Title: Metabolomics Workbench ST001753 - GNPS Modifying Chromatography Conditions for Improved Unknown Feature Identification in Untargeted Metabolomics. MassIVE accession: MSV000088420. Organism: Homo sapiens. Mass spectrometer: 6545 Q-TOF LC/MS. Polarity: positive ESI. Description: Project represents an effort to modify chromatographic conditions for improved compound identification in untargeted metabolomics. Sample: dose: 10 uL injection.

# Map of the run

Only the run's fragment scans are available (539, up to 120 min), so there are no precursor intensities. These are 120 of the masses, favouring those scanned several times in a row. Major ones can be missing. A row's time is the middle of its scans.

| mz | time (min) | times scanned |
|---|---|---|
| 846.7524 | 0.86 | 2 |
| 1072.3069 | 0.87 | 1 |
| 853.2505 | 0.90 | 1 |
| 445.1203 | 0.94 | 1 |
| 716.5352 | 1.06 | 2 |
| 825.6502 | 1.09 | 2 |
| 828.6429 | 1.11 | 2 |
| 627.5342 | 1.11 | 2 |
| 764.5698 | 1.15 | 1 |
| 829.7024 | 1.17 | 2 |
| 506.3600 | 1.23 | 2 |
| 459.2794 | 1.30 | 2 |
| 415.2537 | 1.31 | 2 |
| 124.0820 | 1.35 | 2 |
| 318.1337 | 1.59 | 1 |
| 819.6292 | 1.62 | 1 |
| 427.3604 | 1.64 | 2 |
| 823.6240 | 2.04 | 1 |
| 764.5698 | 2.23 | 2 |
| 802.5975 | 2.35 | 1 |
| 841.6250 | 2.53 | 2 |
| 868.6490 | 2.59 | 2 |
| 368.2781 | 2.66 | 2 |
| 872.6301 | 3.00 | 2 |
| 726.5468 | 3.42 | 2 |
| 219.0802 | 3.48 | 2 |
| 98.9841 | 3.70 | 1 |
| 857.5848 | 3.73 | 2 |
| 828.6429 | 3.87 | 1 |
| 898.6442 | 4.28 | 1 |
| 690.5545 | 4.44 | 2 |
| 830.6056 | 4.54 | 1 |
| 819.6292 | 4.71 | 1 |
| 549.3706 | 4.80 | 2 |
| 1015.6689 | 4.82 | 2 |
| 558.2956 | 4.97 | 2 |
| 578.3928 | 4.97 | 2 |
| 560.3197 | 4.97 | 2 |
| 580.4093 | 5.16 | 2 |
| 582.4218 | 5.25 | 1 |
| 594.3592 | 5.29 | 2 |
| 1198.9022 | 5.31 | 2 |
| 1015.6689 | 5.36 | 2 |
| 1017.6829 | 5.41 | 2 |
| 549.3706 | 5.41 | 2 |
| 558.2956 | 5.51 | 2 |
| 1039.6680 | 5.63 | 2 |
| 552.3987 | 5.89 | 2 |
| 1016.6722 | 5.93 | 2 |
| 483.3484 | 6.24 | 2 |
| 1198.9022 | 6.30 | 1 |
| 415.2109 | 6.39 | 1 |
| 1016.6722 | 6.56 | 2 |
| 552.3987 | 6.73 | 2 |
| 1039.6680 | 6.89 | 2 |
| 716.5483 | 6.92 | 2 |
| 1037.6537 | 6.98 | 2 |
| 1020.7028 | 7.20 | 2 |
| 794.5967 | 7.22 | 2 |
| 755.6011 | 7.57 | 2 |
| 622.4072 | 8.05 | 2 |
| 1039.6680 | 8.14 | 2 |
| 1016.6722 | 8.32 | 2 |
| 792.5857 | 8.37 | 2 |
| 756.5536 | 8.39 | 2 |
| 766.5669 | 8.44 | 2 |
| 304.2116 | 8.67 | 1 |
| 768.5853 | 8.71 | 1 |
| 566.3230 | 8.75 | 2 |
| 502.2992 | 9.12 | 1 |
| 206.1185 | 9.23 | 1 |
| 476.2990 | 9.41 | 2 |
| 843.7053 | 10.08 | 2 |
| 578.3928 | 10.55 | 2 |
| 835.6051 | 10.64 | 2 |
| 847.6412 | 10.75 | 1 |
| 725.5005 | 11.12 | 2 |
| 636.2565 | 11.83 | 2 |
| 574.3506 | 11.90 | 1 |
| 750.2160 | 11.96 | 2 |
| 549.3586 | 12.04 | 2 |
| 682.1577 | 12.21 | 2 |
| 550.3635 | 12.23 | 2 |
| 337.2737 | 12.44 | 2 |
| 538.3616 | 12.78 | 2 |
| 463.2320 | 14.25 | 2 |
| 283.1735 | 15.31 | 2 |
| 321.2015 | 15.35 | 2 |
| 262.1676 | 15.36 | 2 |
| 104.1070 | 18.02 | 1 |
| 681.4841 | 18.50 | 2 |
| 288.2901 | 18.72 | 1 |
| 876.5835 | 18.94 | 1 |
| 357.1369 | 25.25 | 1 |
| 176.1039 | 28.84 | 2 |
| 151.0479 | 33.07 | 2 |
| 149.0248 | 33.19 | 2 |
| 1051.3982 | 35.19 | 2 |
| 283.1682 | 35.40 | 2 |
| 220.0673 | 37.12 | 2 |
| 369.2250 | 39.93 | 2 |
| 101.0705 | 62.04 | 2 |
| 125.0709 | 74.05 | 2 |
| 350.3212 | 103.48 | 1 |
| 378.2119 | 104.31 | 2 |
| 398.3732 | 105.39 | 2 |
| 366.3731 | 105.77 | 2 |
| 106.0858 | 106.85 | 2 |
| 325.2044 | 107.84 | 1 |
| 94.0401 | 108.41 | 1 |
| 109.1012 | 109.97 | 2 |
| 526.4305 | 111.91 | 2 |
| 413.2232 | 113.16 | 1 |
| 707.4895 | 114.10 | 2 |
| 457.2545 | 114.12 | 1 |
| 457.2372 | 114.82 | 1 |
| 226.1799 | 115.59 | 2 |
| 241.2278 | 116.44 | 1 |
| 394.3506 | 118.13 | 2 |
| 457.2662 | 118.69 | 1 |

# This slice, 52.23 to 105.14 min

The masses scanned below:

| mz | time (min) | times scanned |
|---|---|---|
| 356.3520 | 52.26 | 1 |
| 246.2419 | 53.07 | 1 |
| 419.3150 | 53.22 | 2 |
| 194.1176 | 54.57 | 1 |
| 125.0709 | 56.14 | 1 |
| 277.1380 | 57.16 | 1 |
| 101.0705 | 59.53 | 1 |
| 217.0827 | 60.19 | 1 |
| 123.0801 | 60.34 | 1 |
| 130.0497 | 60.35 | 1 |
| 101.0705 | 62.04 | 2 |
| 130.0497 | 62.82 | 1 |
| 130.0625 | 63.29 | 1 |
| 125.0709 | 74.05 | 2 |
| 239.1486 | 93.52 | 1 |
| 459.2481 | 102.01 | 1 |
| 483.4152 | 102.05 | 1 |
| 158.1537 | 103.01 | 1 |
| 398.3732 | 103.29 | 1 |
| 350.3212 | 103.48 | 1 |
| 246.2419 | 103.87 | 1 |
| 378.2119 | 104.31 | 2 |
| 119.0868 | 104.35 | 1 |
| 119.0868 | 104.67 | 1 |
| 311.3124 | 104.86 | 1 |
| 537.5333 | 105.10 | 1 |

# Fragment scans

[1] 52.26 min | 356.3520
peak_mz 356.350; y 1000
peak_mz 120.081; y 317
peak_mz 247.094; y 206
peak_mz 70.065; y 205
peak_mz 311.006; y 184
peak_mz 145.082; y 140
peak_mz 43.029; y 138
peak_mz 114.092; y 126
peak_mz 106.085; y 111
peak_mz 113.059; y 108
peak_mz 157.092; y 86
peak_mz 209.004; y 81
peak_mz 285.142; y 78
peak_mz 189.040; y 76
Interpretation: By mass alone: 120.081 C8H10N+, 106.085 C4H12NO2+, 70.065 C4H8N+.

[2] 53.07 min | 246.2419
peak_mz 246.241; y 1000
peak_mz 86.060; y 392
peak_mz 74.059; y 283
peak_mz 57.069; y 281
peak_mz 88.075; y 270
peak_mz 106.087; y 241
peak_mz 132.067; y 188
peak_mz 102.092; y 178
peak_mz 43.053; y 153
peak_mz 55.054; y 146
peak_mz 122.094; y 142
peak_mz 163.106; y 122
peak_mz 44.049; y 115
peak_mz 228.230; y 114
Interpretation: Composition C14H32NO2+; not identified further.
Peak formulas, by exact mass: 246.241 C14H32NO2+ (precursor); 106.087 C4H12NO2+ (C10H20 lost); 102.092 C5H12NO+ (C9H20O lost); 88.075 C4H10NO+ (C10H22O lost); 86.060 C4H8NO+; 74.059 C3H8NO+ (C11H24O lost); 57.069 C4H9+ (C10H23NO2 lost); 55.054 C4H7+; 44.049 C2H6N+; 43.053 C3H7+

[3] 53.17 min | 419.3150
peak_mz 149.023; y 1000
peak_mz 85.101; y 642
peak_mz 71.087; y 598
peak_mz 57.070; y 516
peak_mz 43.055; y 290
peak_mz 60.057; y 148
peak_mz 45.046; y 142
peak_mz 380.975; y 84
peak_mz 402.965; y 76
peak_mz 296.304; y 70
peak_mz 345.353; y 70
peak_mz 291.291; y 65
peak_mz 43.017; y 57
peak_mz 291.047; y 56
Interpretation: Level 4: C26H42O4 | [M+H]+.
Peak formulas, by exact mass: 149.023 C8H5O3+; 85.101 C6H13+; 71.087 C5H11+; 57.070 C4H9+; 43.055 C3H7+; 43.017 C2H3O+

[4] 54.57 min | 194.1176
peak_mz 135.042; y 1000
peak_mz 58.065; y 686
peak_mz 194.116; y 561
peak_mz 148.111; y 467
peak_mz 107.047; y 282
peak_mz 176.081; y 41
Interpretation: Tentative composition C11H16NO2+. The call may need more than this one scan.

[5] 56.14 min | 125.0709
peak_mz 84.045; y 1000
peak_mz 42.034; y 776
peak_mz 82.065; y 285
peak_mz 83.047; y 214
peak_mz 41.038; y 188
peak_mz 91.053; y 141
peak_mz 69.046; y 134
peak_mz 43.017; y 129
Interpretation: Tentative composition C6H9N2O+. A better scan would help confirm this.
Peak formulas, by exact mass: 84.045 C4H6NO+ (C2H3N lost); 82.065 C5H8N+ (HNCO lost); 69.046 C3H5N2+ (C3H4O lost); 43.017 C2H3O+ (C4H6N2 lost); 42.034 C2H4N+ (C4H5NO lost); 41.038 C3H5+ (C3H4N2O lost)

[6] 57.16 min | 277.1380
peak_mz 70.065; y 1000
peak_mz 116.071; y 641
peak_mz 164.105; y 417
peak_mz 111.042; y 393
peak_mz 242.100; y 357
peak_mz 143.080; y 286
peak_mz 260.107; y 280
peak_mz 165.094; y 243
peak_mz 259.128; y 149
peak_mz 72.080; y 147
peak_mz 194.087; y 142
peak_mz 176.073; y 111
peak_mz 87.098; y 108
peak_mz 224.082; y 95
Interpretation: Composition C11H21N2O6+; not identified further. Class: Carboxylic acids and derivatives. A better scan would help confirm this.
Structure candidates for C11H22N2O7 [M+H-H2O]+, most likely first: NC(CCCNCC(=O)C(O)C(O)C(O)CO)C(=O)O (in silico) (0.12); NC(CCCNCC1(O)OCC(O)C(O)C1O)C(=O)O (0.08); NC(CCCNCC1(O)OC(CO)C(O)C1O)C(=O)O (in silico) (0.04); NCCCC(NCC(=O)C(O)C(O)C(O)CO)C(=O)O (0.04); not listed (0.72)
Peak formulas, by exact mass: 259.128 C11H19N2O5+ (H2O lost); 242.100 C11H16NO5+ (H2O + NH3 lost); 116.071 C5H10NO2+ (C6H11NO4 lost); 72.080 C4H10N+; 70.065 C4H8N+

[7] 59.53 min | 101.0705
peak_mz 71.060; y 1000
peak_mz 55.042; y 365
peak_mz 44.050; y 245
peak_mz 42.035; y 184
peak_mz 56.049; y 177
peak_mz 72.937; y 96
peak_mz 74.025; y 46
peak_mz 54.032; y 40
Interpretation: Formula candidates: C4H9N2O+ 0.72. If right, neutral C4H8N2O, [M+H]+. Under C4H9N2O+: fragment formulas: 71.060 C3H7N2+, 56.049 C3H6N+, 44.050 C2H6N+, 42.035 C2H4N+. Precursor loses CH2O to 71.060, CH3NO to 56.049.

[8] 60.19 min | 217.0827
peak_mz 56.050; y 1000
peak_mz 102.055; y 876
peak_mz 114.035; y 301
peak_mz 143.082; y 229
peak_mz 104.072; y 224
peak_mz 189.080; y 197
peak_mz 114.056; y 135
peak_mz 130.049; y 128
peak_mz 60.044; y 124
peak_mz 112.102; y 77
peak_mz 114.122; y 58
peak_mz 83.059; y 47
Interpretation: C8H13N2O5+; most likely C8H12N2O5 as [M+H]+. No structure assigned. Class: Carboxylic acids and derivatives.
Structure candidates, most likely first: 2-[4-(carboxymethyl)-3-oxopiperazin-1-yl]acetic acid, O=C(O)CN1CCN(CC(=O)O)C(=O)C1 as [M+H]+ (0.39); Ethylenediaminetriacetic acid, O=C(O)CNCCN(CC(=O)O)CC(=O)O as [M+H-H2O]+ (0.10); not listed (0.51)
Peak formulas, by exact mass: 143.082 C6H11N2O2+ (C2H2O3 lost); 130.049 C5H8NO3+ (C3H5NO2 lost); 114.056 C5H8NO2+ (C3H5NO3 lost); 104.072 C4H10NO2+ (C4H3NO3 lost); 102.055 C4H8NO2+ (C4H5NO3 lost); 83.059 C4H7N2+ (C4H6O5 lost); 60.044 C2H6NO+ (C6H7NO4 lost); 56.050 C3H6N+ (C5H7NO5 lost)

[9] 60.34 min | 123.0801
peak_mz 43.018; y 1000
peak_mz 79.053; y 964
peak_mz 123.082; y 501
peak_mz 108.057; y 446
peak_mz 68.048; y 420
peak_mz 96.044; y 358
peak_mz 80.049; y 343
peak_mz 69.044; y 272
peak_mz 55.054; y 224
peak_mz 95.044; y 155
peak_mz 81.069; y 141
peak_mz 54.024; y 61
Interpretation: Precursor loses C2H2O to 81.069. By mass alone: 80.049 C5H6N+, 69.044 C3H5N2+, 55.054 C4H7+, 43.018 C2H3O+.

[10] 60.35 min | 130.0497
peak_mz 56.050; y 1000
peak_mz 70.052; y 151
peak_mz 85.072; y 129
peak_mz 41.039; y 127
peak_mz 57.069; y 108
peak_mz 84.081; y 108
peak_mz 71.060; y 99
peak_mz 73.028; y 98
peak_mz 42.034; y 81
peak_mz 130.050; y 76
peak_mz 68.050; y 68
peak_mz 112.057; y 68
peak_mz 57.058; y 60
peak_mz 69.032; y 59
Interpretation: Composition C5H8NO3+; not identified further. Class: Carboxylic acids and derivatives.
Structure candidates for C5H7NO3 [M+H]+, most likely first: Pyroglutamic acid, O=C1CCC(C(=O)O)N1 (0.18); 1-formylazetidine-2-carboxylic acid, O=CN1CCC1C(=O)O (0.11); not listed (0.71)
Peak formulas, by exact mass: 130.050 C5H8NO3+ (precursor); 73.028 C3H5O2+ (C2H3NO lost); 68.050 C4H6N+ (CH2O3 lost); 56.050 C3H6N+ (C2H2O3 lost); 42.034 C2H4N+ (C3H4O3 lost); 41.039 C3H5+ (C2H3NO3 lost)

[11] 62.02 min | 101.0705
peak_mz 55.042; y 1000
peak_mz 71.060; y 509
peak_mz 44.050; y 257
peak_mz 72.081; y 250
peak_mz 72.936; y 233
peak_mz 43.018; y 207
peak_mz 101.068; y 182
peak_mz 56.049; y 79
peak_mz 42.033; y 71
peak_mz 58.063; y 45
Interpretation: Formula candidates: C4H9N2O+ 0.59. If right, neutral C4H8N2O, [M+H]+. Under C4H9N2O+: assigned product ions: 71.060 C3H7N2+, 56.049 C3H6N+, 44.050 C2H6N+, 43.018 C2H3O+, 42.033 C2H4N+. Precursor loses CH2O to 71.060.

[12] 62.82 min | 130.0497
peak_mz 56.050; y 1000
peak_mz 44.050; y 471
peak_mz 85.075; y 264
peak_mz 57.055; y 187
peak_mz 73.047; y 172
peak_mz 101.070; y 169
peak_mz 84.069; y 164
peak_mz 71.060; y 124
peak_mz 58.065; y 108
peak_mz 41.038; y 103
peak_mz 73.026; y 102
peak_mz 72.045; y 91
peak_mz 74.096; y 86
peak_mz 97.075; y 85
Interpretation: Composition C5H8NO3+; not identified further. Class: Carboxylic acids and derivatives.
Structure candidates for C5H7NO3 [M+H]+, most likely first: Pyroglutamic acid, O=C1CCC(C(=O)O)N1 (0.11); not listed (0.89)
Peak formulas, by exact mass: 72.045 C3H6NO+ (C2H2O2 lost); 58.065 C3H8N+ (C2O3 lost); 56.050 C3H6N+ (C2H2O3 lost); 44.050 C2H6N+ (C3H2O3 lost); 41.038 C3H5+ (C2H3NO3 lost)

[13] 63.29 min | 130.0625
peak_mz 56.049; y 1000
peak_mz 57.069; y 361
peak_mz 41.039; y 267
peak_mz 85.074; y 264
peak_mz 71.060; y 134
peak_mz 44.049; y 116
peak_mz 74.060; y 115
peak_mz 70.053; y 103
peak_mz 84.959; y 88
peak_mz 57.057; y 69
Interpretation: Tentative composition C4H8N3O2+.
Peak formulas, by exact mass: 74.060 C3H8NO+ (CN2O lost); 71.060 C3H7N2+ (CHNO2 lost); 56.049 C3H6N+ (CH2N2O2 lost); 44.049 C2H6N+ (C2H2N2O2 lost); 41.039 C3H5+ (CH3N3O2 lost)

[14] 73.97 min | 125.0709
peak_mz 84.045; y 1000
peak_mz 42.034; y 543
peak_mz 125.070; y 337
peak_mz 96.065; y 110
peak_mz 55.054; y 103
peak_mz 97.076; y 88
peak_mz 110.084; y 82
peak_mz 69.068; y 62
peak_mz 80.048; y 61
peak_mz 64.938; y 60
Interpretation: Composition C6H9N2O+; not identified further. A better scan would help confirm this.
Peak formulas, by exact mass: 125.070 C6H9N2O+ (precursor); 97.076 C5H9N2+ (CO lost); 84.045 C4H6NO+ (C2H3N lost); 80.048 C5H6N+ (CH3NO lost); 55.054 C4H7+ (C2H2N2O lost); 42.034 C2H4N+ (C4H5NO lost)

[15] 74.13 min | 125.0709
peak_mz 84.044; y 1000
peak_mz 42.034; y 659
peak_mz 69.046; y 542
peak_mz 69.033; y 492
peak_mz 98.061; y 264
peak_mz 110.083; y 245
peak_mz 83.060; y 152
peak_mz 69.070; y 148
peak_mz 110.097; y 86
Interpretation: Formula candidates: C6H9N2O+ 0.80. Under C6H9N2O+: fragments: 98.061 C5H8NO+, 84.044 C4H6NO+, 83.060 C4H7N2+, 69.070 C5H9+, 69.046 C3H5N2+, 69.033 C4H5O+, 42.034 C2H4N+. Precursor loses HCN to 98.061, C2H2O to 83.060.

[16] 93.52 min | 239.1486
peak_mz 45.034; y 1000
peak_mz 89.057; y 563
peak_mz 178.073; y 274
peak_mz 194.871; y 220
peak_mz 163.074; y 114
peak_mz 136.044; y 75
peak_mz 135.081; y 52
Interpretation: Tentative composition C10H23O6+. The call may need more than this one scan. Much of the strong signal is not assigned to this ion.

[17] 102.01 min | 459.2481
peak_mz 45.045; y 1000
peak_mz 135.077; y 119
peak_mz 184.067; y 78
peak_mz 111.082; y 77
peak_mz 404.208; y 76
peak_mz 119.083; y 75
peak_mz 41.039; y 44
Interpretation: Formula candidates: C25H35N2O6+ 0.12.

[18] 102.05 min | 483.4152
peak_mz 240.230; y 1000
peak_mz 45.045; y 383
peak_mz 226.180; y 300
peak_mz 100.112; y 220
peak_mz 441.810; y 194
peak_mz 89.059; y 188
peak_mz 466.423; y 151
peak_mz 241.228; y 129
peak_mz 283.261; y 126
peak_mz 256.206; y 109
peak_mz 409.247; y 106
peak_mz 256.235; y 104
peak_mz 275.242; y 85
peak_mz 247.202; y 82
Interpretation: By mass alone: 100.112 C6H14N+, 89.059 C4H9O2+.

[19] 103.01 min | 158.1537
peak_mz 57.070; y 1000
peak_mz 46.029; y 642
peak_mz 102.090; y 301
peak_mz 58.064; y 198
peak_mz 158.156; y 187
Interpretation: C9H20NO+; most likely C9H19NO as [M+H]+. No structure assigned.
Peak formulas, by exact mass: 102.090 C5H12NO+ (C4H8 lost); 58.064 C3H8N+ (C6H12O lost); 57.070 C4H9+ (C5H11NO lost); 46.029 CH4NO+ (C8H16 lost)

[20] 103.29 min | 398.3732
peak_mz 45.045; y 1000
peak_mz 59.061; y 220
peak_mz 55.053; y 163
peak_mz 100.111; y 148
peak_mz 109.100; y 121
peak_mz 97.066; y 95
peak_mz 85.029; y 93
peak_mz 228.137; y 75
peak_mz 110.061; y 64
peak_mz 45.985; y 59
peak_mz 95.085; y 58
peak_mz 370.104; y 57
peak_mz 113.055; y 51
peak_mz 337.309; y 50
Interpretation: Formula candidates: C23H48N3O2+ 0.35. By mass alone: 100.111 C6H14N+, 85.029 C4H5O2+, 59.061 C2H7N2+, 55.053 C4H7+.

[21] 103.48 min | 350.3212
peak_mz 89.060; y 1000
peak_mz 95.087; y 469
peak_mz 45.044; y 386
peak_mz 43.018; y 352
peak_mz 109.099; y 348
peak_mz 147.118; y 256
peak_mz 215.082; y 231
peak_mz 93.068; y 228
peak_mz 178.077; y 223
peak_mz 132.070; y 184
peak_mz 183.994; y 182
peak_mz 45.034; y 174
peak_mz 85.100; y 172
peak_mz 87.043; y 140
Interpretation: By mass alone: 89.060 C4H9O2+, 87.043 C4H7O2+, 85.100 C6H13+, 45.034 C2H5O+, 43.018 C2H3O+.

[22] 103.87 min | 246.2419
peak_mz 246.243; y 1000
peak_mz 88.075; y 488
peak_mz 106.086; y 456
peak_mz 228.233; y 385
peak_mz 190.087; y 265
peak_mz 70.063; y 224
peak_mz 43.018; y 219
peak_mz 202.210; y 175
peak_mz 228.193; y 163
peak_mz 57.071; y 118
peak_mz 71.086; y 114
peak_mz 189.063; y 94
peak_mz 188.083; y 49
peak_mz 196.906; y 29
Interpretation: C14H32NO2+; most likely C14H31NO2 as [M+H]+. No structure assigned.
Structure candidates, most likely first: 2-[decyl(2-hydroxyethyl)amino]ethanol, CCCCCCCCCCN(CCO)CCO as [M+H]+ (0.37); Myristic acid, CCCCCCCCCCCCCC(=O)O as [M+NH4]+ (0.21); not listed (0.42)
Peak formulas, by exact mass: 246.243 C14H32NO2+ (precursor); 228.233 C14H30NO+ (H2O lost); 106.086 C4H12NO2+ (C10H20 lost); 88.075 C4H10NO+ (C10H22O lost); 71.086 C5H11+ (C9H21NO2 lost); 57.071 C4H9+ (C10H23NO2 lost); 43.018 C2H3O+

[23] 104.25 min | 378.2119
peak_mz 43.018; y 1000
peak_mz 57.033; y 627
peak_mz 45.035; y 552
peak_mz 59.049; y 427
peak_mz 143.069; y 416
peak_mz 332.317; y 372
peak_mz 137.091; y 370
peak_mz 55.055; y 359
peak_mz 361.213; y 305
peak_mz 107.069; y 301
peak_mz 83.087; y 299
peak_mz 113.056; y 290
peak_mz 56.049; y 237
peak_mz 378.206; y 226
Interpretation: By mass alone: 59.049 C3H7O+, 57.033 C3H5O+, 56.049 C3H6N+, 55.055 C4H7+, 43.018 C2H3O+.

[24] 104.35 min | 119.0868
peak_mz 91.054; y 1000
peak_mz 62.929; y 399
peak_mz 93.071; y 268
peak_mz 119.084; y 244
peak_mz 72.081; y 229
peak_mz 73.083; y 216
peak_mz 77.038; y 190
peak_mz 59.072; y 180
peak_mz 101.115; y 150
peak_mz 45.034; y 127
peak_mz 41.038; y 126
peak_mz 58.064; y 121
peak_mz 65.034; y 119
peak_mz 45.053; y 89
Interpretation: By mass alone: 93.071 C7H9+, 91.054 C7H7+, 41.038 C3H5+.

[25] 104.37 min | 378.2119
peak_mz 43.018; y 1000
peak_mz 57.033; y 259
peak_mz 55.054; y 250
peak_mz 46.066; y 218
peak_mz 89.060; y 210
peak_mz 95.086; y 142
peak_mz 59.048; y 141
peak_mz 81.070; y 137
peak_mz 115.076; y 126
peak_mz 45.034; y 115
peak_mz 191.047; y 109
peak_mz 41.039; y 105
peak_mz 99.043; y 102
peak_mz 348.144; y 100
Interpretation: Tentative composition C17H32NO8+. The call may need more than this one scan.
Peak formulas, by exact mass: 115.076 C6H11O2+; 99.043 C5H7O2+; 95.086 C7H11+; 89.060 C4H9O2+; 81.070 C6H9+; 59.048 C3H7O+; 57.033 C3H5O+; 55.054 C4H7+; 45.034 C2H5O+; 43.018 C2H3O+; 41.039 C3H5+

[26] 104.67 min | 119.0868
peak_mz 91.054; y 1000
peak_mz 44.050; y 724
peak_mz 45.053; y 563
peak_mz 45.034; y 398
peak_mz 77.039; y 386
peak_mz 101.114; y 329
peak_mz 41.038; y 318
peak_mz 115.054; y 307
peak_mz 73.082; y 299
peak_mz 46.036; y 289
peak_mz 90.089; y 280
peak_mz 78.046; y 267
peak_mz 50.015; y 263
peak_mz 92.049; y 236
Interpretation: Precursor loses C3H6 to 77.039, CH2O2 to 73.082. By mass alone: 91.054 C7H7+, 77.039 C6H5+, 41.038 C3H5+.

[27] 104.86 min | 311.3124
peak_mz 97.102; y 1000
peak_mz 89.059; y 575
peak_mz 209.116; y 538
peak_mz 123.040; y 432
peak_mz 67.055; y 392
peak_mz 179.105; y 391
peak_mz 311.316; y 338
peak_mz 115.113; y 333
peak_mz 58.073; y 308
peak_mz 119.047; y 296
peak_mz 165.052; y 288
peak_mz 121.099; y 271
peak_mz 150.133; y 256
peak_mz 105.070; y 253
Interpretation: By mass alone: 105.070 C8H9+, 97.102 C7H13+, 89.059 C4H9O2+, 67.055 C5H7+.

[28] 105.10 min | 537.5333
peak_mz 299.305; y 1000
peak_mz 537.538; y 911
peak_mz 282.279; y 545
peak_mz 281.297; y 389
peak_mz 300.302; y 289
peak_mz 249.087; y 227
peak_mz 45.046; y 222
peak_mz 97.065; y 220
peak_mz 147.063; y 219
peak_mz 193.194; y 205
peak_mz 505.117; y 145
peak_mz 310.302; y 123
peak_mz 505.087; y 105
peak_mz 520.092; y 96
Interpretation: Tentative composition C34H69N2O2+.
Structure candidates for C34H68N2O2 [M+H]+, most likely first: N-[2-(hexadecanoylamino)ethyl]hexadecanamide, CCCCCCCCCCCCCCCC(=O)NCCNC(=O)CCCCCCCCCCCCCCC (0.46); not listed (0.54)
Peak formulas, by exact mass: 537.538 C34H69N2O2+ (precursor); 299.305 C18H39N2O+; 282.279 C18H36NO+; 281.297 C18H37N2+; 193.194 C14H25+; 97.065 C6H9O+

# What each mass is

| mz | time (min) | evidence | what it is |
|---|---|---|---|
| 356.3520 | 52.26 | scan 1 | unknown |
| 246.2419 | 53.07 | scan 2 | C14H32NO2+ |
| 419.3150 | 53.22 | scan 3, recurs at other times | probably C26H42O4 [M+H]+ (perhaps background, or a peak's tail) |
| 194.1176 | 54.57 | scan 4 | tentatively C11H16NO2+ |
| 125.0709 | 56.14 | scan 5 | tentatively C6H9N2O+ |
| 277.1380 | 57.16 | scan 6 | probably C11H21N2O6+ |
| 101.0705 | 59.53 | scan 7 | unknown |
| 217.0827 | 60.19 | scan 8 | probably C8H12N2O5 [M+H]+ |
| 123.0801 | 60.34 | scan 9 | unknown |
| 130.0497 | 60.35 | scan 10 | C5H8NO3+ |
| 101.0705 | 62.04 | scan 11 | unknown |
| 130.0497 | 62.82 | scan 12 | C5H8NO3+ |
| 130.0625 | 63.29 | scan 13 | tentatively C4H8N3O2+ |
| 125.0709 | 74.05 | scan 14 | probably C6H9N2O+ |
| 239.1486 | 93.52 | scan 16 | tentatively C10H23O6+ (the spectrum may be mixed) |
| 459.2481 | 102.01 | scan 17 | unknown |
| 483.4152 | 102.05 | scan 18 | unknown |
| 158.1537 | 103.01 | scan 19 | probably C9H19NO [M+H]+ |
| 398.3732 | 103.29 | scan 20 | unknown |
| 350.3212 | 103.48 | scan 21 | unknown |
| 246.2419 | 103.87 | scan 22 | probably C14H31NO2 [M+H]+ |
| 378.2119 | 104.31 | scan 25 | tentatively C17H32NO8+ |
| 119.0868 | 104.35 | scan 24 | unknown |
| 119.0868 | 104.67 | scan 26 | unknown |
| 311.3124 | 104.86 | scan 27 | unknown |
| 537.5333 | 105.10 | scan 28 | tentatively C34H69N2O2+ |